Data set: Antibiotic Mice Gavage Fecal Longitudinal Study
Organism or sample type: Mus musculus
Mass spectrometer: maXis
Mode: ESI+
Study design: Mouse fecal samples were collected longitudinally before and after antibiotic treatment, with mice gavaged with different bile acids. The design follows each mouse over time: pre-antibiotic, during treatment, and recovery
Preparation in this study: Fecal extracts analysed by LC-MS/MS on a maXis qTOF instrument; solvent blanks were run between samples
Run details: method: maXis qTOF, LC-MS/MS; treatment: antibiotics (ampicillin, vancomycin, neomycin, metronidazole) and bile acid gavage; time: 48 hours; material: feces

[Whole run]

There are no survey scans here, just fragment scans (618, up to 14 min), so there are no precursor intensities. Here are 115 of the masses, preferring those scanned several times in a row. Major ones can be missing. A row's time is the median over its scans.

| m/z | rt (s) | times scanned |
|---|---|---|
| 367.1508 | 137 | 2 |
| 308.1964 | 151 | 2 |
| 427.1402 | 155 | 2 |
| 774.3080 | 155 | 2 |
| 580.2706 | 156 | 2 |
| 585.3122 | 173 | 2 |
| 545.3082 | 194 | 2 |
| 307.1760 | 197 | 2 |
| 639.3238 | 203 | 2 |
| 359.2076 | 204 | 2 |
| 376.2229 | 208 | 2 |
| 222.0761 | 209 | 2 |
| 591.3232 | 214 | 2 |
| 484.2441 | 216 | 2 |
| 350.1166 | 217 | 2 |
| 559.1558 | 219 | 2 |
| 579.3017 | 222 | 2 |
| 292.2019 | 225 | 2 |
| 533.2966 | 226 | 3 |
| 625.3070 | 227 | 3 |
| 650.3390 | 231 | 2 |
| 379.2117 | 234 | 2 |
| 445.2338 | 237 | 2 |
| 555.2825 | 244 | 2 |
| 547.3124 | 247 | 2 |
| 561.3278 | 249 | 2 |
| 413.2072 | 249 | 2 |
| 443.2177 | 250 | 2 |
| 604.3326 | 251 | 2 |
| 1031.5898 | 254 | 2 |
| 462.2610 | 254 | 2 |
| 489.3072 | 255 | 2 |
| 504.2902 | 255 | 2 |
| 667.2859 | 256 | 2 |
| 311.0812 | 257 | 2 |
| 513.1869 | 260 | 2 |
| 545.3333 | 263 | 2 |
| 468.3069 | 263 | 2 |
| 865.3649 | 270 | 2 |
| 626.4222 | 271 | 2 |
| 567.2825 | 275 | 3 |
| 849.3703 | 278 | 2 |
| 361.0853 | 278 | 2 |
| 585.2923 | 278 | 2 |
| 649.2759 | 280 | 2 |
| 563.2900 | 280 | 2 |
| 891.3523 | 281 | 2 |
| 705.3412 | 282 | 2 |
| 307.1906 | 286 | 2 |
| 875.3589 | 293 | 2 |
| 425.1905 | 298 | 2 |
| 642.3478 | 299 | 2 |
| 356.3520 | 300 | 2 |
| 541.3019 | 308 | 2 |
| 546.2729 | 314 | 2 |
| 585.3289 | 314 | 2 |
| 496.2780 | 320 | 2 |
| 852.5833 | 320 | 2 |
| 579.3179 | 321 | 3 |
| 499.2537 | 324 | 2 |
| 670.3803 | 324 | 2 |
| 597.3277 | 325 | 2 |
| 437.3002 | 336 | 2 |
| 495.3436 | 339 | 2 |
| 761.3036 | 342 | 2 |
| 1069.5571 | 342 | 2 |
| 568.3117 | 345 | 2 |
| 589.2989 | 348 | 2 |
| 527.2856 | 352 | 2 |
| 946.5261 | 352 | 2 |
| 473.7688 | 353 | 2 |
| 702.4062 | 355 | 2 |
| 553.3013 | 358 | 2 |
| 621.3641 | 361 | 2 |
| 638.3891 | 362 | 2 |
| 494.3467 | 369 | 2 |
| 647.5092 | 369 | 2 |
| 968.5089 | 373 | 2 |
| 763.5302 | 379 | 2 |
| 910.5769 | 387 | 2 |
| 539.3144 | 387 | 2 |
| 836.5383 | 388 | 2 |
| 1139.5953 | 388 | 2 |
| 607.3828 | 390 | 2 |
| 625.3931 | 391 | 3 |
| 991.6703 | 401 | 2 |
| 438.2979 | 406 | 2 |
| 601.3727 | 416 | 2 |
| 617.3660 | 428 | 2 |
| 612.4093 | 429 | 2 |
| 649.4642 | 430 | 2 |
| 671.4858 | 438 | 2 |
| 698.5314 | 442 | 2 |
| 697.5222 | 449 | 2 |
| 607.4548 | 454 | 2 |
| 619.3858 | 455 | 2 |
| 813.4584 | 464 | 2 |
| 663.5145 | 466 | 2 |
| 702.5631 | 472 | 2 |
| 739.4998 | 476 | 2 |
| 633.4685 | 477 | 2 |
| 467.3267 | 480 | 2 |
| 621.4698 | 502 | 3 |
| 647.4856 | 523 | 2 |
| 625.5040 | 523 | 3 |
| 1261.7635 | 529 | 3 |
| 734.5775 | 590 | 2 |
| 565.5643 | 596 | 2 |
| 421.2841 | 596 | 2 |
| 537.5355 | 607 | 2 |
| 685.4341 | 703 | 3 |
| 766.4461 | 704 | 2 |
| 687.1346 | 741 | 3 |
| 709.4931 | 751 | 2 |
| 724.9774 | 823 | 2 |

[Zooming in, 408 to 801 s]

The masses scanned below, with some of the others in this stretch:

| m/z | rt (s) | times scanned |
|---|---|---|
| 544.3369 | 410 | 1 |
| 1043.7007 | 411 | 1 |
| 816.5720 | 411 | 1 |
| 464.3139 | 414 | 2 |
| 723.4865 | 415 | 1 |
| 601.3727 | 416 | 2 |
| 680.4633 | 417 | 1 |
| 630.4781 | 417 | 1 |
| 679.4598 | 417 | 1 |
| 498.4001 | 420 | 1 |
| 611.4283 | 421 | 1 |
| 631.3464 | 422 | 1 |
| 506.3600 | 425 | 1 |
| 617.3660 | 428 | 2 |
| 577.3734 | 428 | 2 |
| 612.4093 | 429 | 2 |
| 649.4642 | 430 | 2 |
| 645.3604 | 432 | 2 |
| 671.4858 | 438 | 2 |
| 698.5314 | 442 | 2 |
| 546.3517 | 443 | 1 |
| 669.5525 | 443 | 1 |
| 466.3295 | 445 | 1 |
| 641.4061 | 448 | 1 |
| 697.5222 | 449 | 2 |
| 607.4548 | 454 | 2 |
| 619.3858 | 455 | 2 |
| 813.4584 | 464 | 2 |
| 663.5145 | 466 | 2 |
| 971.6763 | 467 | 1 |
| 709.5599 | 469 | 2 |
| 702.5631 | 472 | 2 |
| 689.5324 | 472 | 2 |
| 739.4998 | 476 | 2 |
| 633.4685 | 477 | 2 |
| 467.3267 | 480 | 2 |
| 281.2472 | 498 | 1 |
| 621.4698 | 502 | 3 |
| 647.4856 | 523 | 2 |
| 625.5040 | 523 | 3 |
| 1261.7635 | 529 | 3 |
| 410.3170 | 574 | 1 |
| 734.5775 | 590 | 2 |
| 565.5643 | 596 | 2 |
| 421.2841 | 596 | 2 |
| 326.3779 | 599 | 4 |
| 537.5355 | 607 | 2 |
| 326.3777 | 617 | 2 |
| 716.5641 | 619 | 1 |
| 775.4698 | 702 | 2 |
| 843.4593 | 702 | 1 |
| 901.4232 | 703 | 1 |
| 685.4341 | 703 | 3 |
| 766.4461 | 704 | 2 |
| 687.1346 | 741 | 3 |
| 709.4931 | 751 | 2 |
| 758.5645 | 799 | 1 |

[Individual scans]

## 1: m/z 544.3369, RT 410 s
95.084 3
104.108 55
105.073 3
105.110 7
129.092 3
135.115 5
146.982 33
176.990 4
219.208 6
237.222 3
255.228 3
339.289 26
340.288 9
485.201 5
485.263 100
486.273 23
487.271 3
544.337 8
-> C26H52NNaO7P+; most likely C26H52NO7P as [M+Na]+. No structure assigned. Likely class: Glycerophospholipids.
Peak formulas, by exact mass:
- 544.337 = precursor
- 485.263 = C23H43NaO7P+ (loss of C3H9N)
- 339.289 = C21H39O3+
- 146.982 = C2H5NaO4P+

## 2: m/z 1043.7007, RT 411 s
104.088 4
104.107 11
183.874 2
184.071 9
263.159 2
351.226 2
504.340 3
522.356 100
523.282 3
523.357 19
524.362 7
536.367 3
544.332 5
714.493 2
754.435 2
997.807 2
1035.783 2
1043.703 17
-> Comes out with scan 1, and together they fit one molecule, C26H52NO7P, as [M+Na]+ there and [2M+H]+ here. So this ion is probably C52H105N2O14P2+.

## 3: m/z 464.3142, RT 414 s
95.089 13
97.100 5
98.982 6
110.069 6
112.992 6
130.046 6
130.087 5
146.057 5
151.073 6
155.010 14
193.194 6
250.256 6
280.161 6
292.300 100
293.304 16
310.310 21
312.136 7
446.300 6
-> A weak lead: LPE O-18:2, C23H46NO6P, [M+H]+.
Peak formulas, by exact mass:
- 446.300 = C23H45NO5P+ (loss of H2O)
- 310.310 = C20H40NO+
- 292.300 = C20H38N+
- 193.194 = C14H25+
- 155.010 = C3H8O5P+

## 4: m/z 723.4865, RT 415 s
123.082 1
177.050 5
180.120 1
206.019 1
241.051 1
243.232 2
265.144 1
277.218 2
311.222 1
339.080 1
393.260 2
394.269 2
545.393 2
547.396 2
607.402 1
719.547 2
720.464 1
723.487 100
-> The ion is C35H72NaO13+. Another ion of the same compound would help confirm this.

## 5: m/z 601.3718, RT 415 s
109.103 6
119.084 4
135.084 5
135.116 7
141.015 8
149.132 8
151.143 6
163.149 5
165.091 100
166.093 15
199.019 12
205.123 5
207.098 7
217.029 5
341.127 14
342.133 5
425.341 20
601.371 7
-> Ion formula probably C35H53O8+. This scan alone may not settle the call.
Peak formulas, by exact mass:
- 601.371 = precursor
- 425.341 = C29H45O2+
- 205.123 = C13H17O2+
- 165.091 = C10H13O2+
- 163.149 = C12H19+
- 149.132 = C11H17+
- 135.116 = C10H15+
- 119.084 = C9H11+

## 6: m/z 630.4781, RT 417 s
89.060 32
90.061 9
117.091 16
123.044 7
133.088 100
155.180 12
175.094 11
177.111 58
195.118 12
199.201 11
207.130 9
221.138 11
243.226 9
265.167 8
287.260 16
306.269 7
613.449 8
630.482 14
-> The ion is C31H68NO11+. Likely class: Organooxygen compounds.
Peak formulas, by exact mass:
- 630.482 = precursor
- 613.449 = C31H65O11+ (loss of NH3)
- 287.260 = C20H33N+•
- 221.138 = C10H21O5+
- 195.118 = C15H15+
- 177.111 = C8H17O4+
- 155.180 = C11H23+
- 123.044 = C7H7O2+
- 117.091 = C6H13O2+
- 89.060 = C4H9O2+

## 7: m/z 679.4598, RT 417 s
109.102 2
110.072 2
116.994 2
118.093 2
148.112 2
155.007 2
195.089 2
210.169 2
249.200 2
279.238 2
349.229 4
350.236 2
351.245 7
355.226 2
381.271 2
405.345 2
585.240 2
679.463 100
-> Ion formula probably C33H68NaO12+. Another ion of the same compound would help confirm this.

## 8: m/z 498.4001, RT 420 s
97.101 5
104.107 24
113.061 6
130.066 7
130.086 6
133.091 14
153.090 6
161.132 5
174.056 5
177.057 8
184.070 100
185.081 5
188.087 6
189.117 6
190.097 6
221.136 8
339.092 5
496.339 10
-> Small ions: 161.132 C12H17+, 130.086 C6H12NO2+, 104.107 C5H14NO+, 97.101 C7H13+.

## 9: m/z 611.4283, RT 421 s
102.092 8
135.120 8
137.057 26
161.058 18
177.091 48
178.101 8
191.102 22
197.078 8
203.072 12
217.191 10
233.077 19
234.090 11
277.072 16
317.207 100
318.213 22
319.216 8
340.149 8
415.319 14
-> Ion formula probably C36H60NaO6+. This scan alone may not settle the call.
Peak formulas, by exact mass:
- 317.207 = C18H30NaO3+
- 233.077 = C11H14NaO4+
- 197.078 = C8H14NaO4+
- 177.091 = C11H13O2+
- 161.058 = C10H9O2+
- 137.057 = C6H10NaO2+

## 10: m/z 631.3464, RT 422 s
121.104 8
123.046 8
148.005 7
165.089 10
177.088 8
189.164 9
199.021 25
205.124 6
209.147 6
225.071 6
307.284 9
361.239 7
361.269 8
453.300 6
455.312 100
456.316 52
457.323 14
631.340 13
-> Ion formula probably C33H52NaO10+. This scan alone may not settle the call.
Peak formulas, by exact mass:
- 631.340 = precursor
- 455.312 = C27H44NaO4+
- 361.269 = C21H38NaO3+
- 199.021 = C6H8NaO6+
- 189.164 = C14H21+
- 177.088 = C9H14NaO2+
- 165.089 = C8H14NaO2+

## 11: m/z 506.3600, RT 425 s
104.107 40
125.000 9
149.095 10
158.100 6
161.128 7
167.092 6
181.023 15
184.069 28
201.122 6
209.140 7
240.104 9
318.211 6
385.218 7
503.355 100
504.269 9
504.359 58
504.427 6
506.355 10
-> The ion is C26H53NO6P+. Some main peaks are unassigned, so the spectrum may be mixed.

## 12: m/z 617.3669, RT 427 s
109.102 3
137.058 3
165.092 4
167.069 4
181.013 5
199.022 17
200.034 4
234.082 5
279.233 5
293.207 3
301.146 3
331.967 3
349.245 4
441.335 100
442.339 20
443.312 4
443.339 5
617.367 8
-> C33H54NaO9+; most likely C33H54O9 as [M+Na]+. No structure assigned.
Peak formulas, by exact mass:
- 617.367 = precursor
- 279.233 = C18H31O2+
- 199.022 = C8H7O6+
- 181.013 = C8H5O5+

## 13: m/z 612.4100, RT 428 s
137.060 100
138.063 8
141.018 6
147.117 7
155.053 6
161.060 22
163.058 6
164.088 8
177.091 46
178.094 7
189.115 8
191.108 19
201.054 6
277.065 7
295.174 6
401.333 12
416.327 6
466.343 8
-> Elutes with scan 12, and the two masses fit one molecule, C33H54O9, as [M+Na]+ there and [M+NH4]+ here. That would make the ion C33H58NO9+.
Peak formulas, by exact mass:
- 295.174 = C13H27O7+
- 201.054 = C12H9O3+
- 177.091 = C11H13O2+
- 161.060 = C10H9O2+
- 147.117 = C11H15+
- 141.018 = C6H5O4+
- 137.060 = C8H9O2+

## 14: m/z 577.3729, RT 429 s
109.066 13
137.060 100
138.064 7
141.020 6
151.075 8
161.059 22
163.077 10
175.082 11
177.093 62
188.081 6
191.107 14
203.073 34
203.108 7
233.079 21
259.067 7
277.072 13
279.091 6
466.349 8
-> Small ions: 137.060 C8H9O2+.

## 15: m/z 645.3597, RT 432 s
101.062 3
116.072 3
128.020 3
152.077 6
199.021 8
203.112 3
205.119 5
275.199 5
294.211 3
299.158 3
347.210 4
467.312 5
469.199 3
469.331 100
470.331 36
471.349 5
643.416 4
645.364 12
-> C34H54NaO10+; most likely C34H54O10 as [M+Na]+. No structure assigned.
Peak formulas, by exact mass:
- 645.364 = precursor
- 471.349 = C30H47O4+
- 469.331 = C30H45O4+
- 205.119 = C11H18NaO2+
- 199.021 = C6H8NaO6+

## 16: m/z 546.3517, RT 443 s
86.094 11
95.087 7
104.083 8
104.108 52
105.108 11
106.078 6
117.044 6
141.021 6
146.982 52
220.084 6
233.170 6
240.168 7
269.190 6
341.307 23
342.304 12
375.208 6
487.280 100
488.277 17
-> [M+Na]+ of C26H54NO7P. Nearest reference: LPC 18:0; the fit is partial. (lysophosphatidylcholine).
Peak formulas, by exact mass:
- 488.277 = C22H44NNaO7P+ (loss of C4H10)
- 487.280 = C23H45NaO7P+ (loss of C3H9N)
- 146.982 = C2H5NaO4P+
- 104.108 = C5H14NO+

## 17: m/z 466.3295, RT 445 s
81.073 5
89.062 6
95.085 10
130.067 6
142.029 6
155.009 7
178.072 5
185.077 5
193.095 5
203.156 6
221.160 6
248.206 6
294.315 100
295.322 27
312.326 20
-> C23H49NO6P+; most likely C23H48NO6P as [M+H]+. No structure assigned. Likely class: Glycerophospholipids.
Structure candidates for C23H48NO6P [M+H]+, most likely first:
- CCCCCCCCC=CCCCCCCCCNCCOP(=O)(O)OCC(O)CO (in silico) (0.09)
- something else (0.91)
Peak formulas, by exact mass:
- 312.326 = C20H42NO+
- 294.315 = C20H40N+
- 95.085 = C7H11+

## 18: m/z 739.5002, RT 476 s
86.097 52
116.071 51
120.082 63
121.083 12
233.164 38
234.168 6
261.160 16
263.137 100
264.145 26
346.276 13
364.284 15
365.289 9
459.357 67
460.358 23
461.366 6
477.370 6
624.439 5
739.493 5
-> C42H67N4O7+; most likely C42H66N4O7 as [M+H]+. No structure assigned.
Peak formulas, by exact mass:
- 739.493 = precursor
- 461.366 = C30H45N4+
- 459.357 = C28H47N2O3+
- 364.284 = C22H38NO3+
- 264.145 = C11H22NO6+
- 263.137 = C14H19N2O3+
- 261.160 = C15H21N2O2+
- 233.164 = C14H21N2O+
- 116.071 = C5H10NO2+
- 86.097 = C5H12N+

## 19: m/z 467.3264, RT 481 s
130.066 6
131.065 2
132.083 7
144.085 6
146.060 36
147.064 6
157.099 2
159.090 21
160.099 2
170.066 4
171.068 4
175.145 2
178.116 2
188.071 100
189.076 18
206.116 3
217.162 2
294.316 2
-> C29H42N2O3, seen as [M+H]+: FA 18:2 amide of tryptophan. Belongs to N-acyl amide.
Peak formulas, by exact mass:
- 188.071 = C11H10NO2+
- 146.060 = C9H8NO+
- 130.066 = C9H8N+

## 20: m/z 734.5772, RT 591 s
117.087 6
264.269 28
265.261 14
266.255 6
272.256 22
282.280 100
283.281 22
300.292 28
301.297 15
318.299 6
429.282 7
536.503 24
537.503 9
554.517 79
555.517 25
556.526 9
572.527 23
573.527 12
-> C40H80NO10+; most likely C40H79NO10 as [M+H]+. No structure assigned. Likely class: Fatty Acyls.
Peak formulas, by exact mass:
- 573.527 = C38H69O3+
- 572.527 = C34H70NO5+
- 556.526 = C34H70NO4+
- 554.517 = C34H68NO4+
- 537.503 = C38H65O+
- 536.503 = C34H66NO3+
- 318.299 = C18H40NO3+
- 282.280 = C18H36NO+
- 264.269 = C18H34N+

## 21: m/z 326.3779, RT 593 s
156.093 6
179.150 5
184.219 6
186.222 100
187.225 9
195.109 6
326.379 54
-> Didecyl-dimethylammonium, CCCCCCCCCC[N+](C)(C)CCCCCCCCCC or a close isomer (C22H48N, [M]+). Likely class: Organonitrogen compounds.
Peak formulas, by exact mass:
- 326.379 = precursor
- 186.222 = C12H28N+

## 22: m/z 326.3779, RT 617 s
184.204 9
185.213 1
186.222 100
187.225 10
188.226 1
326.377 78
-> Didecyl-dimethylammonium, CCCCCCCCCC[N+](C)(C)CCCCCCCCCC or a close isomer (C22H48N, [M]+). Likely class: Organonitrogen compounds.
Peak formulas, by exact mass:
- 326.377 = precursor
- 186.222 = C12H28N+

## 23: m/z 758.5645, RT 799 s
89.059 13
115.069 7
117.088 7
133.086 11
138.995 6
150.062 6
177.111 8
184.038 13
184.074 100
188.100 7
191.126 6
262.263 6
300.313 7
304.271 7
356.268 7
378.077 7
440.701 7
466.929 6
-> Fragments are those of a phosphatidylcholine. Mass fits PC 34:2, C42H80NO8P, as [M+H]+. Sum composition; the individual chains are not resolved.
Peak formulas, by exact mass:
- 191.126 = C9H19O4+
- 184.074 = C5H15NO4P+
- 184.038 = C11H6NO2+

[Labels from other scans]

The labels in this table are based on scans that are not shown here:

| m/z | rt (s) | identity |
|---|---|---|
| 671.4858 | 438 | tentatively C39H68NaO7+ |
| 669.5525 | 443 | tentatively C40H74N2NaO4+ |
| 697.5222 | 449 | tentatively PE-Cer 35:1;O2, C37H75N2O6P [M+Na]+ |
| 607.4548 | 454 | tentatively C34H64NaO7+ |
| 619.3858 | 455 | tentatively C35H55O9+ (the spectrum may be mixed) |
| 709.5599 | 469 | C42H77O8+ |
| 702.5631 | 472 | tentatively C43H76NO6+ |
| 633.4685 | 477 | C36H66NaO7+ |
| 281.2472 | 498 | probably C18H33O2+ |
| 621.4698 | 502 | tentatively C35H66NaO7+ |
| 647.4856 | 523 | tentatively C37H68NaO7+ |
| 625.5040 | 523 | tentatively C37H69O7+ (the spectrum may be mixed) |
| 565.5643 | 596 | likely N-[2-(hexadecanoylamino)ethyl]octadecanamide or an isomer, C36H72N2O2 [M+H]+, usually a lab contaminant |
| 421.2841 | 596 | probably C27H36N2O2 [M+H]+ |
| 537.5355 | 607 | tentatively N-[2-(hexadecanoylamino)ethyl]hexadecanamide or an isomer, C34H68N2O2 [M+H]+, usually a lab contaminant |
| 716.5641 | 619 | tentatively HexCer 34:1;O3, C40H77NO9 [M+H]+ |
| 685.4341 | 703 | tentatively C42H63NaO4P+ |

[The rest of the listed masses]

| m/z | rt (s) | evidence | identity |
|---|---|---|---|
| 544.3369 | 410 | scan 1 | probably C26H52NO7P [M+Na]+ |
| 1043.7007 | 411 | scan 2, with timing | probably [2M+H]+ of the molecule that gives 544.3369 (C26H52NO7P) |
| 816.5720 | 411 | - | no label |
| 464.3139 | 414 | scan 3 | tentatively LPE O-18:2, C23H46NO6P [M+H]+ |
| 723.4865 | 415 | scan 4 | probably C35H72NaO13+ |
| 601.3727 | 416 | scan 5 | tentatively C35H53O8+ |
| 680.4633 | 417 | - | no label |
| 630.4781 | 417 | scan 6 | C31H68NO11+ |
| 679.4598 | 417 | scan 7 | tentatively C33H68NaO12+ |
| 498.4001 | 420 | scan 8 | no label |
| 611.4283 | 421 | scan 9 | tentatively C36H60NaO6+ |
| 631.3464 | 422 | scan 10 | tentatively C33H52NaO10+ |
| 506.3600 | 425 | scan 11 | probably C26H53NO6P+ (the spectrum may be mixed) |
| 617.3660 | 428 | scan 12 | probably C33H54O9 [M+Na]+ |
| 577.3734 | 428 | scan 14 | no label |
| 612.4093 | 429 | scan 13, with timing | probably [M+NH4]+ of the molecule that gives 617.3660 (C33H54O9) |
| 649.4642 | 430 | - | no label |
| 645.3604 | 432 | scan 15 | probably C34H54O10 [M+Na]+ |
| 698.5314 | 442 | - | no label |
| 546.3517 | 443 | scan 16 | tentatively LPC 18:0 or an isomer, C26H54NO7P [M+Na]+ |
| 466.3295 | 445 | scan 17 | probably C23H48NO6P [M+H]+ |
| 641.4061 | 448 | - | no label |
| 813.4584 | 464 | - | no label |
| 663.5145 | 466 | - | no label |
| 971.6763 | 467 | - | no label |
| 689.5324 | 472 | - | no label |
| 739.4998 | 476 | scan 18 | probably C42H66N4O7 [M+H]+ |
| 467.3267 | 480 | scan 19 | putatively FA 18:2 amide of tryptophan, C29H42N2O3 [M+H]+ |
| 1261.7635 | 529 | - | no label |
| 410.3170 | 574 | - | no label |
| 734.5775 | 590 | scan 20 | probably C40H79NO10 [M+H]+ |
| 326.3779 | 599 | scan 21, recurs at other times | Didecyl-dimethylammonium or an isomer, C22H48N [M]+, usually a lab contaminant (perhaps background, or a peak's tail) |
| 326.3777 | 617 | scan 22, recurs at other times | Didecyl-dimethylammonium or an isomer, C22H48N [M]+, usually a lab contaminant (perhaps background, or a peak's tail) |
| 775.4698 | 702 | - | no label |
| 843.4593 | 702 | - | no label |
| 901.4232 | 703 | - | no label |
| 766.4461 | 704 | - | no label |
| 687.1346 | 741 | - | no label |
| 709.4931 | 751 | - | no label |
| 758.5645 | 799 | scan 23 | PC 34:2, C42H80NO8P [M+H]+ |

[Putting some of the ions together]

- At 410 s, 2 masses probably come from one molecule, C26H52NO7P: 544.3369 [M+Na]+ and 1043.7007 [2M+H]+.
- At 428 s, 2 masses probably come from one molecule, C33H54O9: 617.3660 [M+Na]+ and 612.4093 [M+NH4]+.